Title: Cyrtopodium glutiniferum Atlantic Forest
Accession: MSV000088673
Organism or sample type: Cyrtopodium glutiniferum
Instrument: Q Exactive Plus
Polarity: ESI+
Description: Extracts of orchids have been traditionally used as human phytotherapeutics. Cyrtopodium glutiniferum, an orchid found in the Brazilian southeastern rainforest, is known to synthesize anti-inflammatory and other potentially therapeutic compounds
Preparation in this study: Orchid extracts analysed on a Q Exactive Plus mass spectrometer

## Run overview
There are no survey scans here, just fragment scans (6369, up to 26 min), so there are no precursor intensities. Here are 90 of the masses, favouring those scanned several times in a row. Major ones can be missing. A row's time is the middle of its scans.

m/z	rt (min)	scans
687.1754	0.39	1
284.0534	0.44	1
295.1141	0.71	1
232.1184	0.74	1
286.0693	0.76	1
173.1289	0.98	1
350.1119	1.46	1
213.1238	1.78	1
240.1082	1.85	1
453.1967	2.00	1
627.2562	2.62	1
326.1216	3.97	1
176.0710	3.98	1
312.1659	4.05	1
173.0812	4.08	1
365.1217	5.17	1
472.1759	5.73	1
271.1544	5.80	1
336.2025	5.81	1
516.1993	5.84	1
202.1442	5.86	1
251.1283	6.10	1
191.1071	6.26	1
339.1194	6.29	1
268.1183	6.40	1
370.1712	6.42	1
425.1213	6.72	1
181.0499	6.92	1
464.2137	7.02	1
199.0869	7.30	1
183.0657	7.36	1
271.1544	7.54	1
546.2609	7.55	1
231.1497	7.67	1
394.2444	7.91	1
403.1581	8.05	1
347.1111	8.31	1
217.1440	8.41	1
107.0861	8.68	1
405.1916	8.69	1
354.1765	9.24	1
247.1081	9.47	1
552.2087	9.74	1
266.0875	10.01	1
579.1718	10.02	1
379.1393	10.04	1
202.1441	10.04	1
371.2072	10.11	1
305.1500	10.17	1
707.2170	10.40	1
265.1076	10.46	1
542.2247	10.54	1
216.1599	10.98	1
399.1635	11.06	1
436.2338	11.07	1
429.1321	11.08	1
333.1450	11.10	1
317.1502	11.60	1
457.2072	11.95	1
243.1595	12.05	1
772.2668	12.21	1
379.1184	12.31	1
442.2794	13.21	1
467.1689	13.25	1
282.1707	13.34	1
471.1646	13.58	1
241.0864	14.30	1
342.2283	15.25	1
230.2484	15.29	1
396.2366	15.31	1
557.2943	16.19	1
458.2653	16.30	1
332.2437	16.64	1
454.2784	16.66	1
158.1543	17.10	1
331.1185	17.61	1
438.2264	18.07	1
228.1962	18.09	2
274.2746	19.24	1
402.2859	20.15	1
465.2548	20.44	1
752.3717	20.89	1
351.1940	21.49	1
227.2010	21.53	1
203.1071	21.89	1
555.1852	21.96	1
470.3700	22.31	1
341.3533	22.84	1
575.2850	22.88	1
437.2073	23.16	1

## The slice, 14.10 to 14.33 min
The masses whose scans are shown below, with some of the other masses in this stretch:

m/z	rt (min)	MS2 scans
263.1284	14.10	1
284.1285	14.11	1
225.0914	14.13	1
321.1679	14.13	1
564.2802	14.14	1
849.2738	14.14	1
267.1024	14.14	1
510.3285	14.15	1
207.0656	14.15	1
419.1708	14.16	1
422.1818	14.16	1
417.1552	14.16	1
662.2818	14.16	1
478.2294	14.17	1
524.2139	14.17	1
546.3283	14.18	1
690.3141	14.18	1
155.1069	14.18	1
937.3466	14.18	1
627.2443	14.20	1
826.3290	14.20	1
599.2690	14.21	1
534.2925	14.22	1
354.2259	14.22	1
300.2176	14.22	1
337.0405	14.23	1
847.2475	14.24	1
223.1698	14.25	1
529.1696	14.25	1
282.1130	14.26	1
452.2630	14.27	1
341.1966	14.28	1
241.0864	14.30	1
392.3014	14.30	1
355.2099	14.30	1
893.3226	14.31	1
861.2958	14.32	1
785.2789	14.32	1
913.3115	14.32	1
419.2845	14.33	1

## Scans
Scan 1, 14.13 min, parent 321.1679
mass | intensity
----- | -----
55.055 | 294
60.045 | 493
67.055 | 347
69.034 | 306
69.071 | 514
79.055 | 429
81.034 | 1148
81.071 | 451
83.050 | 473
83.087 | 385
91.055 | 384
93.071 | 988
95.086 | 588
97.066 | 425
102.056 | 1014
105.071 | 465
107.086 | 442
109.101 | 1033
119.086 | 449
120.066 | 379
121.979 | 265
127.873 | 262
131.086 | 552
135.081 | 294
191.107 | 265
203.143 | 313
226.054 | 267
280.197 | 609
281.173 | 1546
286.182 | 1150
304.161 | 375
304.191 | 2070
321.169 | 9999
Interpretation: Best ion formula, uncertain: C16H26NaO5+. This spectrum alone may not be enough to confirm it. Estimated probability 0.69.
Candidates for C16H26O5 [M+Na]+, with the chance of each: CC1CCC2C(C)C(O)OC3OC4(C)CCC1C32COO4 (0.06) | Artemether, COC1OC2OC3(C)CCC4C(C)CCC(C1C)C24OO3 (0.04) | none of these (0.90)
Peaks: m/z 55.055 C4H7+ | m/z 67.055 C5H7+ | m/z 69.034 C4H5O+ | m/z 69.071 C5H9+ | m/z 79.055 C6H7+ | m/z 81.034 C5H5O+ | m/z 81.071 C6H9+ | m/z 83.050 C5H7O+ | m/z 83.087 C6H11+ | m/z 91.055 C7H7+ | m/z 93.071 C7H9+ | m/z 95.086 C7H11+ | m/z 97.066 C6H9O+ | m/z 105.071 C8H9+ | m/z 107.086 C8H11+ | m/z 109.101 C8H13+ | m/z 119.086 C9H11+ | m/z 131.086 C10H11+ | m/z 135.081 C9H11O+ loss of C7H15NaO4 | m/z 191.107 C12H15O2+ | m/z 203.143 C14H19O+ | m/z 321.169 C16H26NaO5+ (precursor)

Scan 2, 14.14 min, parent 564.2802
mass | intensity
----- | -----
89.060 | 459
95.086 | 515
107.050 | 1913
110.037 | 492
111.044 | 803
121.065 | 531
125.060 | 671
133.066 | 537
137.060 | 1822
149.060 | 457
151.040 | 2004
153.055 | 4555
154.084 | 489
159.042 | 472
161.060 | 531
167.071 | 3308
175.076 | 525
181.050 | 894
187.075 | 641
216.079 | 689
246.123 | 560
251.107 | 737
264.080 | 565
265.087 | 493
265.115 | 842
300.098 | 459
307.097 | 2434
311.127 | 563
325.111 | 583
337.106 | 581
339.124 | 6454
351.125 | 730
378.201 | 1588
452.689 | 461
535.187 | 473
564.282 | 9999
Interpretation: Likely formula C28H39N5O6 ([M+Na]+, ion C28H39N5NaO6+). Estimated probability 0.91. Class: Polypeptides. Another ion of the same compound would help confirm this.
Peaks: m/z 95.086 C7H11+ | m/z 107.050 C7H7O+ | m/z 111.044 C6H7O2+ | m/z 121.065 C8H9O+ | m/z 125.060 C7H9O2+ | m/z 133.066 C9H9O+ | m/z 137.060 C8H9O2+ | m/z 149.060 C9H9O2+ | m/z 151.040 C8H7O3+ | m/z 153.055 C8H9O3+ | m/z 154.084 C6H13NNaO2+ | m/z 159.042 C8H8NaO2+ | m/z 161.060 C10H9O2+ | m/z 167.071 C9H11O3+ | m/z 175.076 C11H11O2+ | m/z 216.079 C14H11NNa+ | m/z 246.123 C11H17N3NaO2+ | m/z 265.087 C17H13O3+ | m/z 265.115 C8H17N4O6+ | m/z 311.127 C17H20NaO4+ | m/z 337.106 C18H18NaO5+ | m/z 339.124 C20H19O5+ | m/z 351.125 C21H19O5+ | m/z 378.201 C17H29N3NaO5+ loss of C11H10N2O | m/z 564.282 C28H39N5NaO6+ (precursor)

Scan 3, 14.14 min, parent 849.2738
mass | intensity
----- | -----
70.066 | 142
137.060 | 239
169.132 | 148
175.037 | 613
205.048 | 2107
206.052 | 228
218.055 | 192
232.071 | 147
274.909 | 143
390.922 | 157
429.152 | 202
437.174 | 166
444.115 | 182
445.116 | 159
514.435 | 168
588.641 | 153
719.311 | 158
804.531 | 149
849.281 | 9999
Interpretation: Likely formula C42H50O16 ([M+K]+, ion C42H50KO16+). Another ion of the same compound would help confirm this. Estimated probability 0.79.
Peaks: m/z 137.060 C8H9O2+ | m/z 175.037 C5H12KO4+ | m/z 205.048 C6H14KO5+ | m/z 437.174 C24H30KO5+ | m/z 445.116 C22H21O10+ | m/z 719.311 C40H47O12+ loss of C2H3KO4 | m/z 849.281 C42H50KO16+ (precursor)

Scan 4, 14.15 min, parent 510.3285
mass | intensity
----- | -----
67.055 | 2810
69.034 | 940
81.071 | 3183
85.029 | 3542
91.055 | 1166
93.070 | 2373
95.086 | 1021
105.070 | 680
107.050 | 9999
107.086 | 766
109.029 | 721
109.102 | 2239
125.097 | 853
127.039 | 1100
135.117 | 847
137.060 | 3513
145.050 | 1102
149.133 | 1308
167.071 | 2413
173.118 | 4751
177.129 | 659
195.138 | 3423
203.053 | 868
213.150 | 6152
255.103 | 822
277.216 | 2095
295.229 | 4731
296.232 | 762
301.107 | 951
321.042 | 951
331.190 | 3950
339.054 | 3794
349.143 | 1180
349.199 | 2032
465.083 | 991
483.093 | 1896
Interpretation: Likely formula C24H44O10 ([M+NH4]+, ion C24H48NO10+). Estimated probability 0.94.
Peaks: m/z 67.055 C5H7+ | m/z 69.034 C4H5O+ | m/z 81.071 C6H9+ | m/z 85.029 C4H5O2+ | m/z 91.055 C7H7+ | m/z 93.070 C7H9+ | m/z 95.086 C7H11+ | m/z 105.070 C8H9+ | m/z 107.050 C7H7O+ | m/z 107.086 C8H11+ | m/z 109.029 C6H5O2+ | m/z 109.102 C8H13+ | m/z 125.097 C8H13O+ | m/z 127.039 C6H7O3+ | m/z 135.117 C10H15+ | m/z 137.060 C8H9O2+ | m/z 145.050 C6H9O4+ | m/z 149.133 C11H17+ | m/z 167.071 C9H11O3+ | m/z 173.118 C9H17O3+ | m/z 177.129 C12H17O+ | m/z 213.150 C12H21O3+ | m/z 255.103 C16H15O3+

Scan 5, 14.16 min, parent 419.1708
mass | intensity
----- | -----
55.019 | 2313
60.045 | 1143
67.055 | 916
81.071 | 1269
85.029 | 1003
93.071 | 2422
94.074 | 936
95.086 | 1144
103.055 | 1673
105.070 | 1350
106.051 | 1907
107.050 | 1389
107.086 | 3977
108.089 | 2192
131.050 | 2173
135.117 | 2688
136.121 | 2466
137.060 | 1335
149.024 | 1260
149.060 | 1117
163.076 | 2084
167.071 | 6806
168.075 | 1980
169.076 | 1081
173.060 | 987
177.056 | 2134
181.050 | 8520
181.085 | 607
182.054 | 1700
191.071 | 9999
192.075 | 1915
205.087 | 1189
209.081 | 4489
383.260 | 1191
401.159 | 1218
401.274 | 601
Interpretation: Low-mass fragments fit 135.117 C10H15+, 107.086 C8H11+, 107.050 C7H7O+, 106.051 C3H8NO3+, 105.070 C8H9+, 103.055 C8H7+, 95.086 C7H11+, 93.071 C7H9+, 85.029 C4H5O2+, 81.071 C6H9+, 67.055 C5H7+.

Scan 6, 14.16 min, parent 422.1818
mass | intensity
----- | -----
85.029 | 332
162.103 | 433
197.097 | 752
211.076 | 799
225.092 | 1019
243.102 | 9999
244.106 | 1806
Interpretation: Likely formula C21H24O8 ([M+NH4]+, ion C21H28NO8+). Estimated probability 0.99.
Peaks: m/z 197.097 C14H13O+ | m/z 211.076 C14H11O2+ | m/z 225.092 C15H13O2+ loss of C6H15NO6 | m/z 243.102 C15H15O3+ loss of C6H13NO5

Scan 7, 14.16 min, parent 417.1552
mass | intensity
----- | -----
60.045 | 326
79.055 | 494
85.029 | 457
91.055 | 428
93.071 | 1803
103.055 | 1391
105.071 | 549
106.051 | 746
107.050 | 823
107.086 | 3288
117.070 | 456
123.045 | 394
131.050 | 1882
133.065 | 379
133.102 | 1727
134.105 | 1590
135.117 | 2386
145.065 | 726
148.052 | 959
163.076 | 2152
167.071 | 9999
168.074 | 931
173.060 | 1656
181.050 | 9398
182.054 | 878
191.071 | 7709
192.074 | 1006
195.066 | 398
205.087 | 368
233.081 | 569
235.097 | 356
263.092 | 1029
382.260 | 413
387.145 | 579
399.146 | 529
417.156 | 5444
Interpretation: The ion is C22H25O8+. Estimated probability 0.93.
Peaks: m/z 79.055 C6H7+ | m/z 85.029 C4H5O2+ | m/z 91.055 C7H7+ | m/z 93.071 C7H9+ | m/z 103.055 C8H7+ | m/z 105.071 C8H9+ | m/z 107.050 C7H7O+ | m/z 107.086 C8H11+ | m/z 117.070 C9H9+ | m/z 131.050 C9H7O+ | m/z 133.102 C10H13+ | m/z 135.117 C10H15+ | m/z 145.065 C10H9O+ | m/z 163.076 C10H11O2+ | m/z 167.071 C9H11O3+ | m/z 173.060 C11H9O2+ | m/z 181.050 C9H9O4+ | m/z 191.071 C11H11O3+ | m/z 233.081 C13H13O4+ loss of C9H12O4 | m/z 263.092 C14H15O5+ loss of C8H10O3 | m/z 387.145 C21H23O7+ loss of CH2O | m/z 399.146 C22H23O7+ loss of H2O | m/z 417.156 C22H25O8+ (precursor)

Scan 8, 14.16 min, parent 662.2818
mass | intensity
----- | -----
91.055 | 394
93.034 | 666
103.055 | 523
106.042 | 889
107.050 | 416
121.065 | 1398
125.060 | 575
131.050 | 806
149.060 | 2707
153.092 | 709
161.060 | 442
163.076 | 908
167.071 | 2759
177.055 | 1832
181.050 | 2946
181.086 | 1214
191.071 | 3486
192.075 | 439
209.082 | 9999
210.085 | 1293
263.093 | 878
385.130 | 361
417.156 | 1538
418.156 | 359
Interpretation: Likely formula C33H40O13 ([M+NH4]+, ion C33H44NO13+). Estimated probability 0.99.
Peaks: m/z 93.034 C6H5O+ | m/z 103.055 C8H7+ | m/z 107.050 C7H7O+ | m/z 121.065 C8H9O+ | m/z 125.060 C7H9O2+ | m/z 131.050 C9H7O+ | m/z 149.060 C9H9O2+ | m/z 153.092 C9H13O2+ | m/z 161.060 C10H9O2+ | m/z 163.076 C10H11O2+ | m/z 167.071 C9H11O3+ | m/z 177.055 C10H9O3+ | m/z 181.050 C9H9O4+ | m/z 181.086 C10H13O3+ | m/z 191.071 C11H11O3+ | m/z 209.082 C11H13O4+ | m/z 263.093 C14H15O5+ | m/z 417.156 C22H25O8+

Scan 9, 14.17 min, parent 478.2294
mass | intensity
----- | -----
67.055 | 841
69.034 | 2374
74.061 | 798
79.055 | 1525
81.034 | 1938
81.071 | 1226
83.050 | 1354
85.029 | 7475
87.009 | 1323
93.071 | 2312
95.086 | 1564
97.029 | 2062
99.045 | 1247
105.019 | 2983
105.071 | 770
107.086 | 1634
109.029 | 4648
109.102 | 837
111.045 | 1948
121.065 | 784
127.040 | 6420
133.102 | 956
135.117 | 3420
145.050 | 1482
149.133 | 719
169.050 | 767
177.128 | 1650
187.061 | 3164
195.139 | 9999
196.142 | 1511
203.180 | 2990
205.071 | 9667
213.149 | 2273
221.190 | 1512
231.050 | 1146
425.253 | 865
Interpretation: Likely formula C21H32O11 ([M+NH4]+, ion C21H36NO11+). Estimated probability 0.99.
Peaks: m/z 67.055 C5H7+ | m/z 69.034 C4H5O+ | m/z 79.055 C6H7+ | m/z 81.034 C5H5O+ | m/z 81.071 C6H9+ | m/z 83.050 C5H7O+ | m/z 85.029 C4H5O2+ | m/z 87.009 C3H3O3+ | m/z 93.071 C7H9+ | m/z 95.086 C7H11+ | m/z 97.029 C5H5O2+ | m/z 99.045 C5H7O2+ | m/z 105.019 C3H5O4+ | m/z 105.071 C8H9+ | m/z 107.086 C8H11+ | m/z 109.029 C6H5O2+ | m/z 109.102 C8H13+ | m/z 111.045 C6H7O2+ | m/z 121.065 C8H9O+ | m/z 127.040 C6H7O3+ | m/z 133.102 C10H13+ | m/z 135.117 C10H15+ | m/z 145.050 C6H9O4+ | m/z 149.133 C11H17+ | m/z 169.050 C8H9O4+ | m/z 177.128 C12H17O+ | m/z 187.061 C8H11O5+ | m/z 195.139 C12H19O2+ | m/z 203.180 C15H23+ | m/z 205.071 C8H13O6+ | m/z 213.149 C12H21O3+ | m/z 221.190 C15H25O+

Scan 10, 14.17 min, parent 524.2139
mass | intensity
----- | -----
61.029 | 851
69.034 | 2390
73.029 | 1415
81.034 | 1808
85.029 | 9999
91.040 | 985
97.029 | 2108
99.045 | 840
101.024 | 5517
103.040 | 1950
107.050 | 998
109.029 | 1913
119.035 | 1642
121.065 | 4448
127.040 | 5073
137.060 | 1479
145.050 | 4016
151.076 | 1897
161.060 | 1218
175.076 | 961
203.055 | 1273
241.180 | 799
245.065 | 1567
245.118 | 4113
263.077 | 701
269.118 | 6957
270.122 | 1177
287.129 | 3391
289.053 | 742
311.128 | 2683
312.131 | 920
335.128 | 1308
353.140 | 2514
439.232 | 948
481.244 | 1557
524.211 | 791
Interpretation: Likely formula C25H30O11 ([M+NH4]+, ion C25H34NO11+). Estimated probability 0.99.
Candidates for C25H30O11 [M+NH4]+, with the chance of each: COC(=O)CC(=O)OCC1OC(Oc2cc(CCc3cccc(O)c3)cc(OC)c2)C(O)C(O)C1O (in silico) (0.14) | none of these (0.86)
Peaks: m/z 61.029 C2H5O2+ | m/z 69.034 C4H5O+ | m/z 73.029 C3H5O2+ | m/z 81.034 C5H5O+ | m/z 85.029 C4H5O2+ | m/z 91.040 C3H7O3+ | m/z 97.029 C5H5O2+ | m/z 99.045 C5H7O2+ | m/z 101.024 C4H5O3+ | m/z 103.040 C4H7O3+ | m/z 107.050 C7H7O+ | m/z 109.029 C6H5O2+ | m/z 119.035 C4H7O4+ | m/z 121.065 C8H9O+ | m/z 127.040 C6H7O3+ | m/z 137.060 C8H9O2+ | m/z 145.050 C6H9O4+ | m/z 151.076 C9H11O2+ | m/z 161.060 C10H9O2+ | m/z 175.076 C11H11O2+ | m/z 241.180 C14H25O3+ | m/z 245.118 C15H17O3+ | m/z 263.077 C10H15O8+ | m/z 269.118 C17H17O3+ | m/z 287.129 C17H19O4+ | m/z 524.211 C25H34NO11+ (precursor)

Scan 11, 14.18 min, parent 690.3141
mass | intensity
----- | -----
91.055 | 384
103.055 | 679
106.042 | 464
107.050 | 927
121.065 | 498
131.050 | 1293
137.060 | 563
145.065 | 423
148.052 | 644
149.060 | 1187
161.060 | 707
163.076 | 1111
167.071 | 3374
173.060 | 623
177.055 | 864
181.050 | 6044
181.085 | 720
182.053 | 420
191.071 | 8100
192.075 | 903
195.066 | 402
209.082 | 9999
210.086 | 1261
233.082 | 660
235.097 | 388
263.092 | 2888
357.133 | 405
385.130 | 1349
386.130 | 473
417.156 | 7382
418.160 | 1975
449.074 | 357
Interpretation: Likely formula C35H44O13 ([M+NH4]+, ion C35H48NO13+). Estimated probability 0.99.
Peaks: m/z 103.055 C8H7+ | m/z 107.050 C7H7O+ | m/z 121.065 C8H9O+ | m/z 131.050 C9H7O+ | m/z 137.060 C8H9O2+ | m/z 145.065 C10H9O+ | m/z 149.060 C9H9O2+ | m/z 161.060 C10H9O2+ | m/z 163.076 C10H11O2+ | m/z 167.071 C9H11O3+ | m/z 173.060 C11H9O2+ | m/z 177.055 C10H9O3+ | m/z 181.050 C9H9O4+ | m/z 191.071 C11H11O3+ | m/z 195.066 C10H11O4+ | m/z 209.082 C11H13O4+ | m/z 233.082 C13H13O4+ | m/z 263.092 C14H15O5+ | m/z 385.130 C21H21O7+ | m/z 417.156 C22H25O8+

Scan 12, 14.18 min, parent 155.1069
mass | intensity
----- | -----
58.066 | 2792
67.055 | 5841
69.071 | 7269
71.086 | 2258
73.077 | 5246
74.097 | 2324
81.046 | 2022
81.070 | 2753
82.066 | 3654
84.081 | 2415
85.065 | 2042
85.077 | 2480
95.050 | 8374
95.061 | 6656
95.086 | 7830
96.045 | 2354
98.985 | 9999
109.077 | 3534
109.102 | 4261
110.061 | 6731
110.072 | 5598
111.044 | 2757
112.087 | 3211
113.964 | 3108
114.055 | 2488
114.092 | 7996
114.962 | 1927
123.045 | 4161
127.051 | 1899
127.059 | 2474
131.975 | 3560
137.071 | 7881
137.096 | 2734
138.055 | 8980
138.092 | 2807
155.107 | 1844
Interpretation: Precursor loses H2O to 137.096, CH2O2 to 109.102, C2H4O2 to 95.086. Low-mass fragments fit 114.092 C6H12NO+, 112.087 C5H10N3+, 111.044 C6H7O2+, 110.072 C5H8N3+, 110.061 C6H8NO+, 109.102 C8H13+, 109.077 C6H9N2+, 96.045 C5H6NO+, 95.086 C7H11+, 95.061 C5H7N2+, 95.050 C6H7O+, 85.077 C4H9N2+, 85.065 C5H9O+, 84.081 C5H10N+, 82.066 C5H8N+, 81.070 C6H9+, 81.046 C4H5N2+, 74.097 C4H12N+, 71.086 C5H11+, 69.071 C5H9+. Commonly read as 110.072 (histidine immonium), 84.081 (lysine or pipecolate immonium), though other structures fit.

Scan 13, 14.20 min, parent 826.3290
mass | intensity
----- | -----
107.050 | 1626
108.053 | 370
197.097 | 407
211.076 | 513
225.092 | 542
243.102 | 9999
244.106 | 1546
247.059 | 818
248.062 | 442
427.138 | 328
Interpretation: Elutes with scan 6, and together they fit one molecule, C21H24O8, as [M+NH4]+ there and [2M+NH4]+ here. That would make the ion C42H52NO16+.
Peaks: m/z 107.050 C7H7O+ | m/z 197.097 C14H13O+ | m/z 211.076 C14H11O2+ | m/z 225.092 C15H13O2+ | m/z 243.102 C15H15O3+ | m/z 248.062 C5H14NO10+

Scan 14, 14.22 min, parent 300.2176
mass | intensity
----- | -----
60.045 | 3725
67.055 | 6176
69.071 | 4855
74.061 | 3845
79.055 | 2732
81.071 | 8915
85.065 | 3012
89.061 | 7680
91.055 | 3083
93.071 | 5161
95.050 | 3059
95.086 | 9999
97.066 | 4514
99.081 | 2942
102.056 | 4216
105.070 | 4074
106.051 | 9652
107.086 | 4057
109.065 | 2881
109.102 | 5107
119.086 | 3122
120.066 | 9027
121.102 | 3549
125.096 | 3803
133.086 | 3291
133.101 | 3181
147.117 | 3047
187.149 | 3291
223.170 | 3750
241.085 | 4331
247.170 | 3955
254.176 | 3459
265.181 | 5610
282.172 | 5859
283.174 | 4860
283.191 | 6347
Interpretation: The ion is C16H30NO4+. Estimated probability 0.93.
Peaks: m/z 67.055 C5H7+ | m/z 69.071 C5H9+ | m/z 79.055 C6H7+ | m/z 81.071 C6H9+ | m/z 85.065 C5H9O+ | m/z 91.055 C7H7+ | m/z 93.071 C7H9+ | m/z 95.050 C6H7O+ | m/z 95.086 C7H11+ | m/z 97.066 C6H9O+ | m/z 99.081 C6H11O+ | m/z 105.070 C8H9+ | m/z 107.086 C8H11+ loss of C8H19NO4 | m/z 109.065 C7H9O+ loss of C9H21NO3 | m/z 109.102 C8H13+ loss of C8H17NO4 | m/z 119.086 C9H11+ | m/z 121.102 C9H13+ loss of C7H17NO4 | m/z 125.096 C8H13O+ loss of C8H17NO3 | m/z 133.101 C10H13+ | m/z 147.117 C11H15+ | m/z 187.149 C14H19+ | m/z 223.170 C14H23O2+ loss of C2H7NO2 | m/z 254.176 C14H24NO3+ loss of C2H6O | m/z 265.181 C16H25O3+ loss of H2O + NH3 | m/z 283.191 C16H27O4+ loss of NH3

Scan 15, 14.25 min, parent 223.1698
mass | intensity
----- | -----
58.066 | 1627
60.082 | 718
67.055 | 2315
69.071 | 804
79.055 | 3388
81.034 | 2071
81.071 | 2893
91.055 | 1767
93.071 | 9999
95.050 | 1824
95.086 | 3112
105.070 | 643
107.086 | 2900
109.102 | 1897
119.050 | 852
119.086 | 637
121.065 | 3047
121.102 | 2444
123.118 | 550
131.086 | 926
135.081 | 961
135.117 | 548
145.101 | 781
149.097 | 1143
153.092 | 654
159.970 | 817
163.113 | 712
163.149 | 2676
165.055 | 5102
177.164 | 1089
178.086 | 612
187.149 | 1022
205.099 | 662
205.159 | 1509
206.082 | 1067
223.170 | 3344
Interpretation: The ion is C14H23O2+. Estimated probability 1.00.
Peaks: m/z 67.055 C5H7+ loss of C9H16O2 | m/z 69.071 C5H9+ loss of C9H14O2 | m/z 79.055 C6H7+ loss of C8H16O2 | m/z 81.034 C5H5O+ loss of C9H18O | m/z 81.071 C6H9+ loss of C8H14O2 | m/z 91.055 C7H7+ loss of C7H16O2 | m/z 93.071 C7H9+ loss of C7H14O2 | m/z 95.050 C6H7O+ loss of C8H16O | m/z 95.086 C7H11+ loss of C7H12O2 | m/z 105.070 C8H9+ loss of C6H14O2 | m/z 107.086 C8H11+ loss of C6H12O2 | m/z 109.102 C8H13+ loss of C6H10O2 | m/z 119.050 C8H7O+ | m/z 119.086 C9H11+ loss of C5H12O2 | m/z 121.065 C8H9O+ loss of C6H14O | m/z 121.102 C9H13+ loss of C5H10O2 | m/z 123.118 C9H15+ loss of C5H8O2 | m/z 135.081 C9H11O+ loss of C5H12O | m/z 135.117 C10H15+ loss of C4H8O2 | m/z 145.101 C11H13+ | m/z 149.097 C10H13O+ loss of C4H10O | m/z 153.092 C9H13O2+ loss of C5H10 | m/z 163.113 C11H15O+ loss of C3H8O | m/z 163.149 C12H19+ loss of C2H4O2 | m/z 177.164 C13H21+ loss of CH2O2 | m/z 187.149 C14H19+ loss of 2 H2O | m/z 205.159 C14H21O+ loss of H2O | m/z 223.170 C14H23O2+ (precursor)

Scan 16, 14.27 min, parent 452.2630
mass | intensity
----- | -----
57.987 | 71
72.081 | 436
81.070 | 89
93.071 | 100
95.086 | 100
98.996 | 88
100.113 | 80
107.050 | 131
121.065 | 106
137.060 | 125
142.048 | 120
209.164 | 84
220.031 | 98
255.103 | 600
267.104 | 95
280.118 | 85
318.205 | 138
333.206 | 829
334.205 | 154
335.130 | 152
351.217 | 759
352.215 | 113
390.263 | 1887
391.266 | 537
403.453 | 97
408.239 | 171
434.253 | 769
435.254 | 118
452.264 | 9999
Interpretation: Likely formula C22H39NO7 ([M+Na]+, ion C22H39NNaO7+). Estimated probability 0.95.
Peaks: m/z 72.081 C4H10N+ | m/z 81.070 C6H9+ | m/z 93.071 C7H9+ | m/z 95.086 C7H11+ | m/z 100.113 C6H14N+ | m/z 107.050 C7H7O+ | m/z 121.065 C8H9O+ | m/z 137.060 C8H9O2+ | m/z 142.048 C4H9NNaO3+ | m/z 318.205 C17H29NNaO3+ loss of C5H10O4 | m/z 333.206 C18H30NaO4+ loss of C4H9NO3 | m/z 351.217 C18H32NaO5+ loss of C4H7NO2 | m/z 352.215 C19H30NO5+ | m/z 390.263 C21H37NNaO4+ loss of CH2O3 | m/z 408.239 C20H35NNaO6+ loss of C2H4O | m/z 434.253 C22H37NNaO6+ loss of H2O | m/z 452.264 C22H39NNaO7+ (precursor)

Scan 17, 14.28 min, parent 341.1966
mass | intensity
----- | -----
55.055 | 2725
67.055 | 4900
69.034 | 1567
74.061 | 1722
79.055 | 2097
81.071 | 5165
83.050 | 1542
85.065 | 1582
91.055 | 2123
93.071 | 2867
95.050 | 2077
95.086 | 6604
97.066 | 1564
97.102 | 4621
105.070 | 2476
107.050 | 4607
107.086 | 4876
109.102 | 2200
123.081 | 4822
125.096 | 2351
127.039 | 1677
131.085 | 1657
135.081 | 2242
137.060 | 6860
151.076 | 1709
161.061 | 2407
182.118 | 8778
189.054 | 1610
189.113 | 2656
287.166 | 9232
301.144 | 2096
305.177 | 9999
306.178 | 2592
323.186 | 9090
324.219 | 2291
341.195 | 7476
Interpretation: Likely formula C18H28O6 ([M+H]+, ion C18H29O6+). Estimated probability 0.75.
Peaks: m/z 55.055 C4H7+ | m/z 67.055 C5H7+ | m/z 69.034 C4H5O+ | m/z 79.055 C6H7+ | m/z 81.071 C6H9+ | m/z 83.050 C5H7O+ | m/z 85.065 C5H9O+ | m/z 91.055 C7H7+ | m/z 93.071 C7H9+ | m/z 95.050 C6H7O+ | m/z 95.086 C7H11+ | m/z 97.066 C6H9O+ | m/z 97.102 C7H13+ | m/z 105.070 C8H9+ | m/z 107.050 C7H7O+ | m/z 107.086 C8H11+ | m/z 109.102 C8H13+ | m/z 123.081 C8H11O+ | m/z 125.096 C8H13O+ | m/z 127.039 C6H7O3+ | m/z 131.085 C10H11+ | m/z 135.081 C9H11O+ | m/z 137.060 C8H9O2+ | m/z 151.076 C9H11O2+ loss of C9H18O4 | m/z 161.061 C10H9O2+ | m/z 189.113 C9H17O4+ loss of C9H12O2 | m/z 287.166 C18H23O3+ loss of 3 H2O | m/z 305.177 C18H25O4+ loss of 2 H2O | m/z 341.195 C18H29O6+ (precursor)

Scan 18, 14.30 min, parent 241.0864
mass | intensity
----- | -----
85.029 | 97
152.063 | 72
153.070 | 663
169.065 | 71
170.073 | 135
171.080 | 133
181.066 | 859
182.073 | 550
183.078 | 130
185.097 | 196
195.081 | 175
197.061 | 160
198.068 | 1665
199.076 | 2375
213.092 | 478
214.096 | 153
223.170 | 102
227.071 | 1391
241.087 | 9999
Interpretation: The ion is C15H13O3+. Estimated probability 1.00.
Peaks: m/z 85.029 C4H5O2+ loss of C11H8O | m/z 153.070 C12H9+ loss of C3H4O3 | m/z 171.080 C12H11O+ loss of C3H2O2 | m/z 181.066 C13H9O+ loss of C2H4O2 | m/z 182.073 C13H10O+• | m/z 185.097 C13H13O+ loss of C2O2 | m/z 195.081 C14H11O+ loss of CH2O2 | m/z 197.061 C13H9O2+ loss of C2H4O | m/z 198.068 C13H10O2+• | m/z 199.076 C13H11O2+ loss of C2H2O | m/z 213.092 C14H13O2+ loss of CO | m/z 227.071 C14H11O3+ loss of CH2 | m/z 241.087 C15H13O3+ (precursor)

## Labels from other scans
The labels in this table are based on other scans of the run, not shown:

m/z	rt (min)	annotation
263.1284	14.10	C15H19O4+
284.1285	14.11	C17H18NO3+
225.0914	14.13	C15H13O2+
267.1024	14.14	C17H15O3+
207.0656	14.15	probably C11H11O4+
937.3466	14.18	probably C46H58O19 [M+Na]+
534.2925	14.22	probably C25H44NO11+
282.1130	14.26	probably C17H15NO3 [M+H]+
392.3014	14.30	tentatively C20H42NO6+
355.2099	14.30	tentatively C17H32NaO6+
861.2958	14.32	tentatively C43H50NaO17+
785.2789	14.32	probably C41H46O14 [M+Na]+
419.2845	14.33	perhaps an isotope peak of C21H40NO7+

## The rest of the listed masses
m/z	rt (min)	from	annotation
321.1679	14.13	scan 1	tentatively C16H26NaO5+
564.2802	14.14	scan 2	probably C28H39N5O6 [M+Na]+
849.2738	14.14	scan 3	probably C42H50O16 [M+K]+
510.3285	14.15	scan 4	probably C24H44O10 [M+NH4]+
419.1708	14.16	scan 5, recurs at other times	not assigned (perhaps background, or a peak's tail)
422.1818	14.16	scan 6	probably C21H24O8 [M+NH4]+
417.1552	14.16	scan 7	C22H25O8+
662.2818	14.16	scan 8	probably C33H40O13 [M+NH4]+
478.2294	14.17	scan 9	probably C21H32O11 [M+NH4]+
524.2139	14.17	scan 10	probably C25H30O11 [M+NH4]+
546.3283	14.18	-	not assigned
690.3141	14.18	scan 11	probably C35H44O13 [M+NH4]+
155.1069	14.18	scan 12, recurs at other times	not assigned (perhaps background, or a peak's tail)
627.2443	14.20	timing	probably [M+H-H2O]+ of the molecule that gives 662.2818 (C33H40O13)
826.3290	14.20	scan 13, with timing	probably [2M+NH4]+ of the molecule that gives 422.1818 (C21H24O8)
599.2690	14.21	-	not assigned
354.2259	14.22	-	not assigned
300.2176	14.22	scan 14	C16H30NO4+
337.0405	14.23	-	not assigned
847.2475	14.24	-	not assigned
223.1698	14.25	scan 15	C14H23O2+
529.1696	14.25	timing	probably [M+Na]+ of the molecule that gives 524.2139 (C25H30O11)
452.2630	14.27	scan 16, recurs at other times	probably C22H39NO7 [M+Na]+ (perhaps background, or a peak's tail)
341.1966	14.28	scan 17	probably C18H28O6 [M+H]+
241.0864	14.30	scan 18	C15H13O3+
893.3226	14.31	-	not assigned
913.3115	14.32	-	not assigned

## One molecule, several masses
- At 14.16 min, 2 masses probably come from one molecule, C21H24O8: 422.1818 [M+NH4]+ and 826.3290 [2M+NH4]+.
- At 14.16 min, 2 masses probably come from one molecule, C33H40O13: 662.2818 [M+NH4]+ and 627.2443 [M+H-H2O]+.
- At 14.17 min, 2 masses probably come from one molecule, C25H30O11: 524.2139 [M+NH4]+ and 529.1696 [M+Na]+.